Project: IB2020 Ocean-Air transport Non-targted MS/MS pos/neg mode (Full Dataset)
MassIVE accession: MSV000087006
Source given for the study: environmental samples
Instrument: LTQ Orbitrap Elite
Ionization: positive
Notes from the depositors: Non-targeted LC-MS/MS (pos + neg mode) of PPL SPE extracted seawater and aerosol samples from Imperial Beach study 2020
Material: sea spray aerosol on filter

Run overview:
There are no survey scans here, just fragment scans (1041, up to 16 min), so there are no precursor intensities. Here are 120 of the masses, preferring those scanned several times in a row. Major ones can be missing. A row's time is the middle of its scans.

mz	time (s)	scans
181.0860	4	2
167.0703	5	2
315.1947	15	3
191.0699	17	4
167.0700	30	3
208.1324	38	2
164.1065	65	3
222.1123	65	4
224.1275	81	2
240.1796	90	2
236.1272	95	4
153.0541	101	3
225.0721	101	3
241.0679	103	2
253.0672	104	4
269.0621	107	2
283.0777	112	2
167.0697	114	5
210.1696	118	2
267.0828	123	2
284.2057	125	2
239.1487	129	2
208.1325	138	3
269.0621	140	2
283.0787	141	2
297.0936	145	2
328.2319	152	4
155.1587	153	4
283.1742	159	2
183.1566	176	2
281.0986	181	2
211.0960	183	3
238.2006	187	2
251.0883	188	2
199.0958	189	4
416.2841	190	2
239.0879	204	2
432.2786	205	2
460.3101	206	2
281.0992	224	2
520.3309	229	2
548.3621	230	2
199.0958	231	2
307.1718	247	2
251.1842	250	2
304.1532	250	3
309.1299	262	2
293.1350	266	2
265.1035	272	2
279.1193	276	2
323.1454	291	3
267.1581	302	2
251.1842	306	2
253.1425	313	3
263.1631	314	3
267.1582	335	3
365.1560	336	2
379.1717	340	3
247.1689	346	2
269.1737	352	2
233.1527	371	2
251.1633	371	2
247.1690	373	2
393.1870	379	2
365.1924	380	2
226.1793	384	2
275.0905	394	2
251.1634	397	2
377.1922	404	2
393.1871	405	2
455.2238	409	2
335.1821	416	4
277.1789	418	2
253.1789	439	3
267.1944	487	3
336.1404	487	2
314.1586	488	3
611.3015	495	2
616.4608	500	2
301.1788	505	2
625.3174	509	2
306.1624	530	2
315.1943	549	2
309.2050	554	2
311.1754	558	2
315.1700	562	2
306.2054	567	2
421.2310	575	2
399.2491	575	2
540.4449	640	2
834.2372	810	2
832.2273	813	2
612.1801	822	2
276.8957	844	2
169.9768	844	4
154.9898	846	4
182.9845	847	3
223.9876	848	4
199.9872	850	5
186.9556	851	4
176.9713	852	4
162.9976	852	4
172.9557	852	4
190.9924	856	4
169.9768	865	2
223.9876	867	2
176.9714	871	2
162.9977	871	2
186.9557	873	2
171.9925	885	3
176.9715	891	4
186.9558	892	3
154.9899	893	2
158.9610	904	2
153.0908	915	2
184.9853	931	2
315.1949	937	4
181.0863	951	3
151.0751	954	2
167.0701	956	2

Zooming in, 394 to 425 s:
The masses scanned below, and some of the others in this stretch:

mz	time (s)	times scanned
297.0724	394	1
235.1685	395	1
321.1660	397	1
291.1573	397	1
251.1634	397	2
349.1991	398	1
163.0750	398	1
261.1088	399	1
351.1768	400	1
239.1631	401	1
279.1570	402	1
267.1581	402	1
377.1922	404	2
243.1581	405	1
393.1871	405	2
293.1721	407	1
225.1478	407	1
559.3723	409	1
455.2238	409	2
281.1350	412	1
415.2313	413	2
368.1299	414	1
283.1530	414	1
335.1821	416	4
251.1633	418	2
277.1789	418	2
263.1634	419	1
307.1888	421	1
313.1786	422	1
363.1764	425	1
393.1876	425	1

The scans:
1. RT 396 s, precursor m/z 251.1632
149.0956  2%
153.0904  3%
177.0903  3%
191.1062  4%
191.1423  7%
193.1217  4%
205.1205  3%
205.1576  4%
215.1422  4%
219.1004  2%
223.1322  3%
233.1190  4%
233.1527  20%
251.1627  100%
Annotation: C15H23O3+; most likely C15H22O3 as [M+H]+. No structure assigned. Confidence 0.90.
Peaks:
149.0956 C10H13O+ (C5H10O2 lost)
153.0904 C9H13O2+ (C6H10O lost)
177.0903 C11H13O2+ (C4H10O lost)
191.1062 C12H15O2+ (C3H8O lost)
191.1423 C13H19O+ (C2H4O2 lost)
193.1217 C12H17O2+ (C3H6O lost)
205.1205 C13H17O2+ (C2H6O lost)
205.1576 C14H21O+ (CH2O2 lost)
215.1422 C15H19O+ (2 H2O lost)
223.1322 C13H19O3+ (C2H4 lost)
233.1527 C15H21O2+ (H2O lost)
251.1627 C15H23O3+ precursor

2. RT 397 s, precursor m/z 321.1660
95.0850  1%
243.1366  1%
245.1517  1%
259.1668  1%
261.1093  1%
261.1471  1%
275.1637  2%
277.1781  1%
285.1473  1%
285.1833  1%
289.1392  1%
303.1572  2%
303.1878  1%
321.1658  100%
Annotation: C16H26NaO5+; most likely C16H26O5 as [M+Na]+. No structure assigned.

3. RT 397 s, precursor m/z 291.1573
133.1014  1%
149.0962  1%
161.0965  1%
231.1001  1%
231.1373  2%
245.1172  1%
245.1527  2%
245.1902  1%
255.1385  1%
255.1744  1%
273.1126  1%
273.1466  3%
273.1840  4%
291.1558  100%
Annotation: Precursor loses H2O to 273.1466, CH2O2 to 245.1527, C2H4O2 to 231.1373. No confident formula. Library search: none.

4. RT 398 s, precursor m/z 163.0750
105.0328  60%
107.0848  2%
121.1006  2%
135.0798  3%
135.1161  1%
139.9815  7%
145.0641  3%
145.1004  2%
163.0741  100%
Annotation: Ion formula C10H11O2+; adduct and structure open. Confidence 1.00.
Peaks:
105.0328 C7H5O+ (C3H6O lost)
135.0798 C9H11O+ (CO lost)
145.0641 C10H9O+ (H2O lost)
163.0741 C10H11O2+ precursor

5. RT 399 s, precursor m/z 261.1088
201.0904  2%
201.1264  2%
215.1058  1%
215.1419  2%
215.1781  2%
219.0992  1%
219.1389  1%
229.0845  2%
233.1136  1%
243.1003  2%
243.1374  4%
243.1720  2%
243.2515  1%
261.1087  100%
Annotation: Best ion formula, uncertain: C13H18NaO4+. This scan alone may not settle the call.

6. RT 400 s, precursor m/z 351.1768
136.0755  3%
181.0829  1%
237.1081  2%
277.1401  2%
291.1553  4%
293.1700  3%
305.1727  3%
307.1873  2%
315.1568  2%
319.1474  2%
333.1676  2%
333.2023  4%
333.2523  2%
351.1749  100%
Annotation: Best ion formula, uncertain: C17H28NaO6+. Confidence 0.83.
Peaks:
181.0829 C8H14NaO3+ (C9H14O3 lost)
237.1081 C11H18NaO4+ (C6H10O2 lost)
277.1401 C14H22NaO4+ (C3H6O2 lost)
291.1553 C15H24NaO4+ (C2H4O2 lost)
307.1873 C16H28NaO4+ (CO2 lost)
351.1749 C17H28NaO6+ precursor

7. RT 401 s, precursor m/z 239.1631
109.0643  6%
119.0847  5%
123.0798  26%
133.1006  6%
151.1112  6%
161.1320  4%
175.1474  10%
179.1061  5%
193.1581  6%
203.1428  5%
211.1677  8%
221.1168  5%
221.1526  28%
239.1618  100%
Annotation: Ion formula C14H23O3+; adduct and structure open. Confidence 0.99.
Peaks:
109.0643 C7H9O+ (C7H14O2 lost)
119.0847 C9H11+ (C5H12O3 lost)
123.0798 C8H11O+ (C6H12O2 lost)
133.1006 C10H13+ (C4H10O3 lost)
151.1112 C10H15O+ (C4H8O2 lost)
161.1320 C12H17+ (C2H6O3 lost)
175.1474 C13H19+ (CH2O2 + H2O lost)
179.1061 C11H15O2+ (C3H8O lost)
193.1581 C13H21O+ (CH2O2 lost)
203.1428 C14H19O+ (2 H2O lost)
211.1677 C13H23O2+ (CO lost)
221.1526 C14H21O2+ (H2O lost)
239.1618 C14H23O3+ precursor

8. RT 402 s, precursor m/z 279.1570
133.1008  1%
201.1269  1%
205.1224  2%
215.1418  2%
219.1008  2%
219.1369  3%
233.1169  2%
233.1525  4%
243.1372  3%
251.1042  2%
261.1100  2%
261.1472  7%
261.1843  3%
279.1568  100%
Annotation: Precursor loses H2O to 261.1472, CH2O2 to 233.1525, C2H4O2 to 219.1369, CH2O2 + H2O to 215.1418. Low-mass fragments fit 133.1008 C10H13+. Ranked ion formulas (unconfirmed): C11H24ClN4O2+, score 0.14. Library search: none. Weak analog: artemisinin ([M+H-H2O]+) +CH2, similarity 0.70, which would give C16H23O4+.

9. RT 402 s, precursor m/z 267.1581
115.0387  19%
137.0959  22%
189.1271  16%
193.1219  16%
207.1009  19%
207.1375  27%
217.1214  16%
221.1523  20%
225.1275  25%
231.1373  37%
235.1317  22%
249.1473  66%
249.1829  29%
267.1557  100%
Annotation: Precursor loses H2O to 249.1473, CH4O to 235.1317, 2 H2O to 231.1373, C2H4O2 to 207.1375. Low-mass fragments fit 137.0959 C9H13O+, 115.0387 C5H7O3+. No confident formula. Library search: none.

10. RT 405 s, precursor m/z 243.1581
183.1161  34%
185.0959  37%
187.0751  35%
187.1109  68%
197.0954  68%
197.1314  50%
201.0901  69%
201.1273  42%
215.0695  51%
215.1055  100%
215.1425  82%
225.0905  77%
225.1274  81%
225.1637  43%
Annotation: Ion formula C13H23O4+; adduct and structure open. This ion alone may not settle the call.

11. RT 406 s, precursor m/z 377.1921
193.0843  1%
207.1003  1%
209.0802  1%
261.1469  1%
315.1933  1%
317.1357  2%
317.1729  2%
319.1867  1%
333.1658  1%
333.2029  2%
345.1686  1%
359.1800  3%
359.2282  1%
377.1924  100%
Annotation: Ion formula C19H30NaO6+; adduct and structure open. Confidence 0.90.
Peaks:
193.0843 C11H13O3+ (C8H17NaO3 lost)
207.1003 C12H15O3+ (C7H15NaO3 lost)
209.0802 C11H13O4+ (C8H17NaO2 lost)
261.1469 C16H21O3+
317.1729 C19H25O4+
319.1867 C17H28NaO4+ (C2H2O2 lost)
333.1658 C17H26NaO5+ (C2H4O lost)
333.2029 C18H30NaO4+ (CO2 lost)
377.1924 C19H30NaO6+ precursor

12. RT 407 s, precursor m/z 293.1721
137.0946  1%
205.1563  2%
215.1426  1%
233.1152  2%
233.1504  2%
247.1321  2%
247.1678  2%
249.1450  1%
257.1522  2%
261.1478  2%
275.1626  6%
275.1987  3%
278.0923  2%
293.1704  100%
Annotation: Best ion formula, uncertain: C15H26NaO4+. This scan alone may not settle the call.

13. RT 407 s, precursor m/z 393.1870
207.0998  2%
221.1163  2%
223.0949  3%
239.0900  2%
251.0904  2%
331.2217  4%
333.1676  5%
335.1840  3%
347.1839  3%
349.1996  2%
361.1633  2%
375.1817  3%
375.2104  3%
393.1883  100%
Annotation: Best ion formula, uncertain: C19H30NaO7+. This scan alone may not settle the call. Confidence 0.78.
Peaks:
207.0998 C12H15O3+ (C7H15NaO4 lost)
221.1163 C13H17O3+ (C6H13NaO4 lost)
223.0949 C12H15O4+ (C7H15NaO3 lost)
239.0900 C12H15O5+ (C7H15NaO2 lost)
251.0904 C13H15O5+
333.1676 C19H25O5+
335.1840 C19H27O5+
393.1883 C19H30NaO7+ precursor

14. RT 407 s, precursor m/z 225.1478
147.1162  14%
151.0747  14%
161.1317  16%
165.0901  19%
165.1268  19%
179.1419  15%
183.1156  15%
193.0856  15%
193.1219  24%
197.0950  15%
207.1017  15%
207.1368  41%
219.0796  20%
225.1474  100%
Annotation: Ion formula C13H21O3+; adduct and structure open. Confidence 1.00.
Peaks:
147.1162 C11H15+ (C2H6O3 lost)
151.0747 C9H11O2+ (C4H10O lost)
161.1317 C12H17+ (CH2O2 + H2O lost)
165.0901 C10H13O2+ (C3H8O lost)
165.1268 C11H17O+ (C2H4O2 lost)
179.1419 C12H19O+ (CH2O2 lost)
193.1219 C12H17O2+ (CH4O lost)
207.1368 C13H19O2+ (H2O lost)
225.1474 C13H21O3+ precursor
Possible structures for C13H20O3 [M+H]+ (probability):
Methyl jasmonate, CCC=CCC1C(=O)CCC1CC(=O)OC, p=0.35
Cadopherone D, CCC(C)C1=C2C(=O)OCC2C(C)C(C)O1, p=0.14
Cadopherone A, CCC(C)C1=C2C(=O)OC(C)C(C)C2CO1, p=0.12
not listed, p=0.39

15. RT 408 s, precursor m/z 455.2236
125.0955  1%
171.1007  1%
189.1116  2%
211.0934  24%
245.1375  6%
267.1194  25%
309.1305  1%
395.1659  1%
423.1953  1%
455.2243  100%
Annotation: Best ion formula, uncertain: C21H36NaO9+.
Peaks:
189.1116 C9H17O4+
211.0934 C9H16NaO4+
245.1375 C12H21O5+
267.1194 C12H20NaO5+ (C9H16O4 lost)
309.1305 C14H22NaO6+ (C7H14O3 lost)
455.2243 C21H36NaO9+ precursor

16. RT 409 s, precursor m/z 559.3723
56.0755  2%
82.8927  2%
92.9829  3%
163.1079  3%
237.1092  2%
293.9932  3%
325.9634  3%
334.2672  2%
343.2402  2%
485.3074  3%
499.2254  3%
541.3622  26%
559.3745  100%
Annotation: C32H51N2O6+; most likely C32H50N2O6 as [M+H]+. No structure assigned. This scan alone may not settle the call. Confidence 0.73.
Peaks:
163.1079 C6H15N2O3+
541.3622 C32H49N2O5+ (H2O lost)
559.3745 C32H51N2O6+ precursor

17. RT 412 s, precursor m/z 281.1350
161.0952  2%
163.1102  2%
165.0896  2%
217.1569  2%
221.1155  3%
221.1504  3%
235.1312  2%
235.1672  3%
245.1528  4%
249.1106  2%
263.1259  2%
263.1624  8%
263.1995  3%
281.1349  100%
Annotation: Best ion formula, uncertain: C13H22NaO5+. This spectrum alone may not be enough to confirm it.

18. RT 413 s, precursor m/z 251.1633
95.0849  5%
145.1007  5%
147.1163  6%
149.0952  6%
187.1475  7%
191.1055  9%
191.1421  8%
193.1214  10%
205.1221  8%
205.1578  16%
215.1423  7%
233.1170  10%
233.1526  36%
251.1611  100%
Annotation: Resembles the [M+H]+ spectrum of parthenolide (C=C1C(=O)OC2C1CCC(C)=CCCC1(C)OC21, m/z 249.1485); the precursor differs by +H2. Formula C15H22O3, [M+H]+. The formula is firmer than the structure.
Peaks:
95.0849 C7H11+ (C8H12O3 lost)
145.1007 C11H13+ (C4H10O3 lost)
147.1163 C11H15+ (C4H8O3 lost)
149.0952 C10H13O+ (C5H10O2 lost)
187.1475 C14H19+ (CH2O2 + H2O lost)
191.1055 C12H15O2+ (C3H8O lost)
191.1421 C13H19O+ (C2H4O2 lost)
193.1214 C12H17O2+ (C3H6O lost)
205.1221 C13H17O2+ (C2H6O lost)
205.1578 C14H21O+ (CH2O2 lost)
215.1423 C15H19O+ (2 H2O lost)
233.1526 C15H21O2+ (H2O lost)
251.1611 C15H23O3+ precursor

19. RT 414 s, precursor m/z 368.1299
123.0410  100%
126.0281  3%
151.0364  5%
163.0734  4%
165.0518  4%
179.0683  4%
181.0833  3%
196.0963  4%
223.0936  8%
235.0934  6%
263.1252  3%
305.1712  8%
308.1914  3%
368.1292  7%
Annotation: Ranked ion formulas (unconfirmed): C15H23NNaO8+, score 0.24. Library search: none.

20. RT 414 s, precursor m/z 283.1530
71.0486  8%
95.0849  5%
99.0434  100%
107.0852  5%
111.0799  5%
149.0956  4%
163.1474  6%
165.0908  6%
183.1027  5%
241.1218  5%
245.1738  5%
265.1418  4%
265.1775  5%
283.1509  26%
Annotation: Ion formula C15H23O5+; adduct and structure open. Confidence 1.00.
Peaks:
71.0486 C4H7O+
95.0849 C7H11+ (C8H12O5 lost)
99.0434 C5H7O2+ (C10H16O3 lost)
107.0852 C8H11+ (C7H12O5 lost)
111.0799 C7H11O+ (C8H12O4 lost)
149.0956 C10H13O+ (C5H10O4 lost)
163.1474 C12H19+ (C3H4O5 lost)
165.0908 C10H13O2+ (C5H10O3 lost)
265.1418 C15H21O4+ (H2O lost)
283.1509 C15H23O5+ precursor
Possible structures for C15H22O5 [M+H]+ (probability):
artemisinin, CC1CCC2C(C)C(=O)OC3OC4(C)CCC1C32OO4, p=0.08
2,5,8,11,14-Pentadecanepentone, CC(=O)CCC(=O)CCC(=O)CCC(=O)CCC(C)=O, p=0.05
not listed, p=0.87

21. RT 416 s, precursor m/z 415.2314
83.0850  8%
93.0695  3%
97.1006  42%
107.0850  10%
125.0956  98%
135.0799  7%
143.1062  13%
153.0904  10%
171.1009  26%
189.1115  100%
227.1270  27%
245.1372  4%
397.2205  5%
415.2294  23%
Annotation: Ion formula C21H35O8+; adduct and structure open. Confidence 0.96.
Peaks:
83.0850 C6H11+
97.1006 C7H13+
107.0850 C8H11+
125.0956 C8H13O+
135.0799 C9H11O+
143.1062 C8H15O2+
153.0904 C9H13O2+
171.1009 C9H15O3+
189.1115 C9H17O4+
227.1270 C12H19O4+ (C9H16O4 lost)
397.2205 C21H33O7+ (H2O lost)
415.2294 C21H35O8+ precursor

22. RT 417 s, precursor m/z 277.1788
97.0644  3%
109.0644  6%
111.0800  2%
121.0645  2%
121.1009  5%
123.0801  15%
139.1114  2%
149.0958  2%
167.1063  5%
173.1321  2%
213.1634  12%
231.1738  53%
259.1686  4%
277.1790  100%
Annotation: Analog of Steviol (C=C1CC23CCC4C(C)(C(=O)O)CCCC4(C)C2CCC1(O)C3); mass difference -42.0470, -C3H6. Ion C17H25O3+, neutral C17H24O3. The formula is firmer than the structure.
Peaks:
97.0644 C6H9O+ (C11H16O2 lost)
111.0800 C7H11O+ (C10H14O2 lost)
121.0645 C8H9O+ (C9H16O2 lost)
121.1009 C9H13+ (C8H12O3 lost)
123.0801 C8H11O+ (C9H14O2 lost)
139.1114 C9H15O+ (C8H10O2 lost)
149.0958 C10H13O+ (C7H12O2 lost)
173.1321 C13H17+ (C4H8O3 lost)
213.1634 C16H21+ (CH2O2 + H2O lost)
231.1738 C16H23O+ (CH2O2 lost)
259.1686 C17H23O2+ (H2O lost)
277.1790 C17H25O3+ precursor

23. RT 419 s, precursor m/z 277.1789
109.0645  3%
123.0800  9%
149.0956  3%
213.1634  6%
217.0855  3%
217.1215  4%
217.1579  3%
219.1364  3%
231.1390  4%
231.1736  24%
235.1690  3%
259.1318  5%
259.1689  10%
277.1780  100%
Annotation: Ion formula C17H25O3+; adduct and structure open. Confidence 1.00.
Peaks:
109.0645 C7H9O+ (C10H16O2 lost)
123.0800 C8H11O+ (C9H14O2 lost)
149.0956 C10H13O+ (C7H12O2 lost)
213.1634 C16H21+ (CH2O2 + H2O lost)
217.1215 C14H17O2+ (C3H8O lost)
217.1579 C15H21O+ (C2H4O2 lost)
219.1364 C14H19O2+ (C3H6O lost)
231.1736 C16H23O+ (CH2O2 lost)
235.1690 C15H23O2+ (C2H2O lost)
259.1689 C17H23O2+ (H2O lost)
277.1780 C17H25O3+ precursor

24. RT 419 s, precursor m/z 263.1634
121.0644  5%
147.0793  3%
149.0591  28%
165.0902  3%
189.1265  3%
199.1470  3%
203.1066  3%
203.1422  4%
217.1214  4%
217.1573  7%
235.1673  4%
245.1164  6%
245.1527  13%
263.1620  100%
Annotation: Ion formula C16H23O3+; adduct and structure open. Confidence 1.00.
Peaks:
121.0644 C8H9O+ (C8H14O2 lost)
147.0793 C10H11O+ (C6H12O2 lost)
149.0591 C9H9O2+ (C7H14O lost)
165.0902 C10H13O2+ (C6H10O lost)
189.1265 C13H17O+ (C3H6O2 lost)
199.1470 C15H19+ (CH2O2 + H2O lost)
203.1066 C13H15O2+ (C3H8O lost)
203.1422 C14H19O+ (C2H4O2 lost)
217.1214 C14H17O2+ (C2H6O lost)
217.1573 C15H21O+ (CH2O2 lost)
245.1527 C16H21O2+ (H2O lost)
263.1620 C16H23O3+ precursor

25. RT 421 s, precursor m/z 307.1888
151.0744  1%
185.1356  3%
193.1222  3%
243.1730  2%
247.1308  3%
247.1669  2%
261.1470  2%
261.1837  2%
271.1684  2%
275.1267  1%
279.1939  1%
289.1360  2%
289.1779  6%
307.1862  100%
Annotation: Precursor loses H2O to 289.1779, 2 H2O to 271.1684, CH2O2 to 261.1837, C2H4O2 to 247.1669. No confident formula. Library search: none.

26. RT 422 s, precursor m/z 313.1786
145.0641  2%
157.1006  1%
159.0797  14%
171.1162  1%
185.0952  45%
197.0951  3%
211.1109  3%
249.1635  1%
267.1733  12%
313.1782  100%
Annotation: Ion formula C20H25O3+; adduct and structure open. Confidence 1.00. Class: Prenol lipids.
Peaks:
159.0797 C11H11O+ (C9H14O2 lost)
185.0952 C13H13O+ (C7H12O2 lost)
197.0951 C14H13O+ (C6H12O2 lost)
211.1109 C15H15O+ (C5H10O2 lost)
267.1733 C19H23O+ (CH2O2 lost)
313.1782 C20H25O3+ precursor

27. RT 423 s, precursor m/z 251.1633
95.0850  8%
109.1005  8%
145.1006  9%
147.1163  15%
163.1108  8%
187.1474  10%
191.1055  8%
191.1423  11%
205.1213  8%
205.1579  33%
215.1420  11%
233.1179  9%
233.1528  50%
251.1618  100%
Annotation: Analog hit: parthenolide | C=C1C(=O)OC2C1CCC(C)=CCCC1(C)OC21 | [M+H]+ | delta +2.0157 | +H2. Likely C15H22O3, observed as [M+H]+. Likely change: two more hydrogens (a reduced form). The scaffold is a hypothesis.
Peaks:
95.0850 C7H11+ (C8H12O3 lost)
109.1005 C8H13+ (C7H10O3 lost)
145.1006 C11H13+ (C4H10O3 lost)
147.1163 C11H15+ (C4H8O3 lost)
163.1108 C11H15O+ (C4H8O2 lost)
187.1474 C14H19+ (CH2O2 + H2O lost)
191.1055 C12H15O2+ (C3H8O lost)
191.1423 C13H19O+ (C2H4O2 lost)
205.1213 C13H17O2+ (C2H6O lost)
205.1579 C14H21O+ (CH2O2 lost)
215.1420 C15H19O+ (2 H2O lost)
233.1528 C15H21O2+ (H2O lost)
251.1618 C15H23O3+ precursor

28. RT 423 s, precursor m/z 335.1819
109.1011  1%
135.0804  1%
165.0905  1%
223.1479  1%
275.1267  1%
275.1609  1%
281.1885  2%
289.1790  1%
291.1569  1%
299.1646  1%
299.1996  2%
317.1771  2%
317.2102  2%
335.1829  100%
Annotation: Best ion formula, uncertain: C17H28NaO5+. This scan alone may not settle the call.

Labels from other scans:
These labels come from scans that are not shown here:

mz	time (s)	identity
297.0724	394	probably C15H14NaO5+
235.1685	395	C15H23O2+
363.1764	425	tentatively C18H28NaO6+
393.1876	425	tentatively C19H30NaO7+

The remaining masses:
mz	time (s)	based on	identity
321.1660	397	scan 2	probably C16H26O5 [M+Na]+
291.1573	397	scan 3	no label
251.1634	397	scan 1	probably C15H22O3 [M+H]+
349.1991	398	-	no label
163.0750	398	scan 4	C10H11O2+
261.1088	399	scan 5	tentatively C13H18NaO4+
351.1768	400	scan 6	tentatively C17H28NaO6+
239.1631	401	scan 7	C14H23O3+
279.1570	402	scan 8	no label
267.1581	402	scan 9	no label
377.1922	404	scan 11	C19H30NaO6+
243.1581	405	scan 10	probably C13H23O4+
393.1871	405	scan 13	tentatively C19H30NaO7+
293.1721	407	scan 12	tentatively C15H26NaO4+
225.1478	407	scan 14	C13H21O3+
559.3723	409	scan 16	probably C32H50N2O6 [M+H]+
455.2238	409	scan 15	tentatively C21H36NaO9+
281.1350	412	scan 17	tentatively C13H22NaO5+
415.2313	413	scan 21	C21H35O8+
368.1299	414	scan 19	no label
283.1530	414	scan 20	C15H23O5+
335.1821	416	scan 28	tentatively C17H28NaO5+
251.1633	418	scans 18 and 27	probably C15H22O3 [M+H]+
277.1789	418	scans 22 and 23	C17H25O3+
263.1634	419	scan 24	C16H23O3+
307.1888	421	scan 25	no label
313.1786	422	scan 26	C20H25O3+